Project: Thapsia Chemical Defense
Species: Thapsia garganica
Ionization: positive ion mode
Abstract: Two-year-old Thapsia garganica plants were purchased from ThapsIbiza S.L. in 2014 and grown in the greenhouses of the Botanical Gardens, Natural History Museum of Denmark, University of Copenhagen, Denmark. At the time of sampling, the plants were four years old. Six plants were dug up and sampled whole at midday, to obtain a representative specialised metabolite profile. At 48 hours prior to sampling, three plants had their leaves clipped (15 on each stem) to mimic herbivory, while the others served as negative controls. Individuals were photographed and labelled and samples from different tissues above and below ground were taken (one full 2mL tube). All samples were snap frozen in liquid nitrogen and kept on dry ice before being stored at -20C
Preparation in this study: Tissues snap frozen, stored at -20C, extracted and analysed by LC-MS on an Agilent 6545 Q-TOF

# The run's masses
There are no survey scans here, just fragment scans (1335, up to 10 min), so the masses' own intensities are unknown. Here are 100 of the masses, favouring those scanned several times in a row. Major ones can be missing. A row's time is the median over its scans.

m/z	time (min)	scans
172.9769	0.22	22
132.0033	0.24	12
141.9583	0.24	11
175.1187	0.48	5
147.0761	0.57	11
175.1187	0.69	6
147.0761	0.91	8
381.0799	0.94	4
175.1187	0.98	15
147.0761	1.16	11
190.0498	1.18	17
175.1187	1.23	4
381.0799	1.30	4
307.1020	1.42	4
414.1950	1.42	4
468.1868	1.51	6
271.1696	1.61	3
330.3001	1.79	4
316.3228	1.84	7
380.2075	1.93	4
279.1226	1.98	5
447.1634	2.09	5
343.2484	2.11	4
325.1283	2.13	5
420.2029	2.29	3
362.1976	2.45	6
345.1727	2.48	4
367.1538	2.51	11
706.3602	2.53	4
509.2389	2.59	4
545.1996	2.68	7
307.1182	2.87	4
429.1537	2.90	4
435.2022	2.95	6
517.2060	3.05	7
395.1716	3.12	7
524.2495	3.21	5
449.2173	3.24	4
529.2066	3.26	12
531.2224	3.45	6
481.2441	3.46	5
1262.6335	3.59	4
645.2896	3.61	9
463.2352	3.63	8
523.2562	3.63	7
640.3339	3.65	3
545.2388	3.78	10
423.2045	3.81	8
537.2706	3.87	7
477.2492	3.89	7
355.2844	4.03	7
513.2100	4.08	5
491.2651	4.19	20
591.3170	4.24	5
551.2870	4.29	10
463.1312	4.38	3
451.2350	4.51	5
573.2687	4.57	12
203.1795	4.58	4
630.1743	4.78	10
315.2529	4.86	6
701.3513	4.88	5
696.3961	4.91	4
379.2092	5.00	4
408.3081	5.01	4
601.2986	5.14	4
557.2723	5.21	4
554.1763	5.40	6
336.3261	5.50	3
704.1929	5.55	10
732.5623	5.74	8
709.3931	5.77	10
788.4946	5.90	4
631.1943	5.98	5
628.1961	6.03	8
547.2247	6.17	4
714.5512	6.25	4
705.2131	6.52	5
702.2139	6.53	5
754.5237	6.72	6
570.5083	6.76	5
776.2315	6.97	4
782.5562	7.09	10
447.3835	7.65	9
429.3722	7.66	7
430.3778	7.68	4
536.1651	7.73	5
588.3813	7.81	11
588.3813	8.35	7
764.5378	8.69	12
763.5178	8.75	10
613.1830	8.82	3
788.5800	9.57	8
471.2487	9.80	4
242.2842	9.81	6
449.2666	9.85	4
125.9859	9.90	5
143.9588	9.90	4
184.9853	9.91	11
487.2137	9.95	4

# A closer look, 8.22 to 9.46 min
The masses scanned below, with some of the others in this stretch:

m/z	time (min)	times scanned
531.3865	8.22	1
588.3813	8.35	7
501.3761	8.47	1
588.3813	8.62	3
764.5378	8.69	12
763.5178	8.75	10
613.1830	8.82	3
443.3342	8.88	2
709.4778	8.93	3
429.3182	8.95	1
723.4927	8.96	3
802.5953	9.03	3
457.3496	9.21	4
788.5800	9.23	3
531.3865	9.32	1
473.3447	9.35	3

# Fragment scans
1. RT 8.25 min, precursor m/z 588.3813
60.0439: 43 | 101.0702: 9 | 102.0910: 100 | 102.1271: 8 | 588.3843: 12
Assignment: Best formula C34H46FN7O as [M+H]+; not identified further.
Annotated peaks:
- 588.3843 precursor
- 102.1271 C6H16N+
- 102.0910 C5H12NO+
- 101.0702 C4H9N2O+
- 60.0439 C2H6NO+

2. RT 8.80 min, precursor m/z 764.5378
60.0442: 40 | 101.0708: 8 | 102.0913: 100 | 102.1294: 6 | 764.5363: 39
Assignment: Fragments with one fitting formula: 102.0913 C5H12NO+, 101.0708 C4H9N2O+, 60.0442 C2H6NO+.

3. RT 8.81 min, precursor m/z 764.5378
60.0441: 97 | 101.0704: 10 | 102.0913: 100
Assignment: Fragments with one fitting formula: 102.0913 C5H12NO+, 101.0704 C4H9N2O+, 60.0441 C2H6NO+.

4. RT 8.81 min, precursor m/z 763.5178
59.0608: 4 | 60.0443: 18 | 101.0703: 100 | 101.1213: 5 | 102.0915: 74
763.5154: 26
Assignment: Fragments with one fitting formula: 102.0915 C5H12NO+, 101.0703 C4H9N2O+, 60.0443 C2H6NO+.

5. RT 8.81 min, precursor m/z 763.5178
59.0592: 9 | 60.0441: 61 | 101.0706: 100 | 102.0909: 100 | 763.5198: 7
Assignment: Fragments with one fitting formula: 101.0706 C4H9N2O+, 60.0441 C2H6NO+.

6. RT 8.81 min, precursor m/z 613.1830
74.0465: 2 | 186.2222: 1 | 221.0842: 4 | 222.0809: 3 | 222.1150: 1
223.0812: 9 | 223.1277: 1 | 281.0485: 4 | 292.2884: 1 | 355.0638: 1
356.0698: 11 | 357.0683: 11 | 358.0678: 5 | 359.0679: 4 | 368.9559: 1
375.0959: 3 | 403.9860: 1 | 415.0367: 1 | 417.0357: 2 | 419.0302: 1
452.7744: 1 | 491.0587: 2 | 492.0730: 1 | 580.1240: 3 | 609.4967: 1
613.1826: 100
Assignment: Likely siloxane background ion. A better scan would help confirm this.

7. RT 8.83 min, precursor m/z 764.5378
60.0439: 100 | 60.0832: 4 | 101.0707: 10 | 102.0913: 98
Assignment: Fragments with one fitting formula: 102.0913 C5H12NO+, 101.0707 C4H9N2O+, 60.0439 C2H6NO+.

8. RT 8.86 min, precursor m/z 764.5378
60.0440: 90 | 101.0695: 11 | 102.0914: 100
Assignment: Fragments with one fitting formula: 102.0914 C5H12NO+, 60.0440 C2H6NO+.

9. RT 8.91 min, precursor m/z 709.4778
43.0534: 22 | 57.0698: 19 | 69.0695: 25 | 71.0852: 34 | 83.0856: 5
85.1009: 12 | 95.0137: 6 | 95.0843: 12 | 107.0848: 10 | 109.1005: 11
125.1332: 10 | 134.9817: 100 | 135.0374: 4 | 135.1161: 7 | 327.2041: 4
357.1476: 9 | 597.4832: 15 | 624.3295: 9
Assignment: Likely formula C38H71O8P ([M+Na]+, ion C38H71NaO8P+).
Annotated peaks:
- 327.2041 C16H33NaO3P+
- 135.1161 C10H15+
- 134.9817 CH5NaO4P+
- 109.1005 C8H13+
- 107.0848 C8H11+
- 85.1009 C6H13+
- 83.0856 C6H11+
- 71.0852 C5H11+
- 69.0695 C5H9+
- 57.0698 C4H9+
- 43.0534 C3H7+

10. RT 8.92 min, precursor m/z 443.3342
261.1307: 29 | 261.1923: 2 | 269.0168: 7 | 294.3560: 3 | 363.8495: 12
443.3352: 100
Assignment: Ion formula probably C23H48NaO6+. A better scan would help confirm this.
Possible structures for C23H48O6 [M+Na]+ (probability):
- 2-[2-[2-[2-(2-tridecoxyethoxy)ethoxy]ethoxy]ethoxy]ethanol, CCCCCCCCCCCCCOCCOCCOCCOCCOCCO: 22%
- CC(C)CCCCCCCCCCOCCOCCOCCOCCOCCO: 4%
- other: 74%
Annotated peaks:
- 443.3352 precursor
- 261.1307 C10H22NaO6+

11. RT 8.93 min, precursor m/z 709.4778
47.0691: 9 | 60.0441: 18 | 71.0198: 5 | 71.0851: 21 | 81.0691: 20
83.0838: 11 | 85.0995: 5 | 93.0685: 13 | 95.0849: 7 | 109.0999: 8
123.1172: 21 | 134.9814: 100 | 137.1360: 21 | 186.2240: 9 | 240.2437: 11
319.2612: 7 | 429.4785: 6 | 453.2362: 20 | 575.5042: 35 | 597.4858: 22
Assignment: Likely formula C38H71O8P ([M+Na]+, ion C38H71NaO8P+).
Annotated peaks:
- 575.5042 C37H67O4+
- 453.2362 C22H39NaO6P+
- 134.9814 CH5NaO4P+
- 123.1172 C9H15+
- 109.0999 C8H13+
- 95.0849 C7H11+
- 81.0691 C6H9+
- 71.0851 C5H11+

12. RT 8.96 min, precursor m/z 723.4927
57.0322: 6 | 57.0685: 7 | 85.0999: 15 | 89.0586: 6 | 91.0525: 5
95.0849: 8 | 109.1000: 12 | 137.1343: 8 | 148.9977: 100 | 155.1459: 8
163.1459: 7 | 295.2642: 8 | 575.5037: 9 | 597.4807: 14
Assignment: Ion formula probably C39H73NaO8P+.
Possible structures for C39H73O8P [M+Na]+ (probability):
- CCCCC=CCC=CCCCCCCCC(=O)OC(COC(=O)CCCCCCCCCCCCCCCC)COP(=O)(O)OCC: 5%
- CCCCCCC=CCC=CCCCCCCCC(=O)OC(COC(=O)CCCCCCCCCCCCCC)COP(=O)(O)OCC: 4%
- CCCC=CCC=CCCCCCCCC(=O)OC(COC(=O)CCCCCCCCCCCCCCCCC)COP(=O)(O)OCC: 4%
- 1-palmitoyl-2-linoleoyl-glycero-3-phosphoethanol, CCCCCC=CCC=CCCCCCCCC(=O)OC(COC(=O)CCCCCCCCCCCCCCC)COP(=O)(O)OCC: 4%
- CCCCCC=CCC=CCCCCCCCC(=O)OCC(COP(=O)(O)OCC)OC(=O)CCCCCCCCCCCCCCC: 3%
- other: 80%
Annotated peaks:
- 575.5037 C37H67O4+
- 148.9977 C2H7NaO4P+
- 109.1000 C8H13+
- 95.0849 C7H11+

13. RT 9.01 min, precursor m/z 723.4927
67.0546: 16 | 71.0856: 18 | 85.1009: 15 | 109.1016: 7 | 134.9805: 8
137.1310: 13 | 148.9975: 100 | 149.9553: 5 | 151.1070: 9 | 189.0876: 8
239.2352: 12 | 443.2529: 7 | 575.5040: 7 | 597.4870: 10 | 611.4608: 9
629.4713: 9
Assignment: Ion formula probably C39H73NaO8P+. Class: Glycerophospholipids.
Possible structures for C39H73O8P [M+Na]+ (probability):
- CCCCC=CCC=CCCCCCCCC(=O)OC(COC(=O)CCCCCCCCCCCCCCCC)COP(=O)(O)OCC: 5%
- CCCC=CCC=CCCCCCCCC(=O)OC(COC(=O)CCCCCCCCCCCCCCCCC)COP(=O)(O)OCC: 4%
- CCCCCCC=CCC=CCCCCCCCC(=O)OC(COC(=O)CCCCCCCCCCCCCC)COP(=O)(O)OCC: 4%
- CCCCCCC=CCC=CCCCCCCCCCC(=O)OC(COC(=O)CCCCCCCCCCCC)COP(=O)(O)OCC: 4%
- 1-palmitoyl-2-linoleoyl-glycero-3-phosphoethanol, CCCCCC=CCC=CCCCCCCCC(=O)OC(COC(=O)CCCCCCCCCCCCCCC)COP(=O)(O)OCC: 4%
- other: 79%
Annotated peaks:
- 575.5040 C37H67O4+
- 239.2352 C16H31O+
- 189.0876 C10H14NaO2+
- 148.9975 C2H7NaO4P+
- 134.9805 CH5NaO4P+
- 109.1016 C8H13+
- 85.1009 C6H13+
- 71.0856 C5H11+
- 67.0546 C5H7+

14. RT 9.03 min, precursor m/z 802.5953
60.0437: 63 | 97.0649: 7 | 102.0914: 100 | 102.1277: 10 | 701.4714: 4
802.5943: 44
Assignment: Fragments with one fitting formula: 102.1277 C6H16N+, 102.0914 C5H12NO+, 97.0649 C6H9O+, 60.0437 C2H6NO+.

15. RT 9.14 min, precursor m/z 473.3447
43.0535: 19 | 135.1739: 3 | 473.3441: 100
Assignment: Tentatively Hexaethylene glycol monododecyl ether, CCCCCCCCCCCCOCCOCCOCCOCCOCCOCCO or a related isomer (C24H50O7, [M+Na]+). A better scan would help confirm this.
Annotated peaks:
- 473.3441 precursor
- 43.0535 C3H7+

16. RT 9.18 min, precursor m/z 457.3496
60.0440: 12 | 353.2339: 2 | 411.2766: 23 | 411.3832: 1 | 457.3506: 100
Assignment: Ion formula probably C24H50NaO6+. A better scan would help confirm this.

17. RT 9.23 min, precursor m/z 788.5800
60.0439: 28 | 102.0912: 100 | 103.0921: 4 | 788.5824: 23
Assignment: Fragments with one fitting formula: 102.0912 C5H12NO+, 60.0439 C2H6NO+.

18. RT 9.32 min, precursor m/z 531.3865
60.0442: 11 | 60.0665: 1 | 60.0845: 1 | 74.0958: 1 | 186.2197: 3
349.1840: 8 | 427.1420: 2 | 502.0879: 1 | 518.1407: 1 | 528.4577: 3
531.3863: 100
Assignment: Ion formula probably C27H56NaO8+. Another ion of the same compound would help confirm this.

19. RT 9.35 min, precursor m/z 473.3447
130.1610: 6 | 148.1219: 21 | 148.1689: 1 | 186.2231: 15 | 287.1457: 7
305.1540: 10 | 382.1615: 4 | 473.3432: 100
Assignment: Ion formula probably C24H50NaO7+. A better scan would help confirm this.

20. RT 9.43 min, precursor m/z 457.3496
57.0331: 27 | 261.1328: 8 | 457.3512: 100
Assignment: Likely formula C24H50O6 ([M+Na]+, ion C24H50NaO6+). A better scan would help confirm this.
Possible structures for C24H50O6 [M+Na]+ (probability):
- CCCCCCCCCCCCCCOCCOCCOCCOCCOCCO: 28%
- other: 72%
Annotated peaks:
- 457.3512 precursor
- 57.0331 C3H5O+

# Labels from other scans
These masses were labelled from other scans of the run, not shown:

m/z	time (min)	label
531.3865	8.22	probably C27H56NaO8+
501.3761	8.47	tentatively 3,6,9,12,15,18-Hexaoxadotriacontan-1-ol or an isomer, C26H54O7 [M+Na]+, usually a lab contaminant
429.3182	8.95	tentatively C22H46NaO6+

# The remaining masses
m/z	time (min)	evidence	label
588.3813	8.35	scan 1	probably C34H46FN7O [M+H]+
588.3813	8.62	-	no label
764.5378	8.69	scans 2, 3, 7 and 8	no label
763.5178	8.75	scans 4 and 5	no label
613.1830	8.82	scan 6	probably a siloxane background ion
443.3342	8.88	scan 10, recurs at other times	tentatively C23H48NaO6+ (perhaps background, or a peak's tail)
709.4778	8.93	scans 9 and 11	probably C38H71O8P [M+Na]+
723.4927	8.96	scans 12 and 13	tentatively C39H73NaO8P+
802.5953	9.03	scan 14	no label
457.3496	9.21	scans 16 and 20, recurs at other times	probably C24H50O6 [M+Na]+ (perhaps background, or a peak's tail)
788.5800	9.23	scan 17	no label
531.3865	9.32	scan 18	tentatively C27H56NaO8+
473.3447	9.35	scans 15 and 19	tentatively Hexaethylene glycol monododecyl ether or an isomer, C24H50O7 [M+Na]+, usually a lab contaminant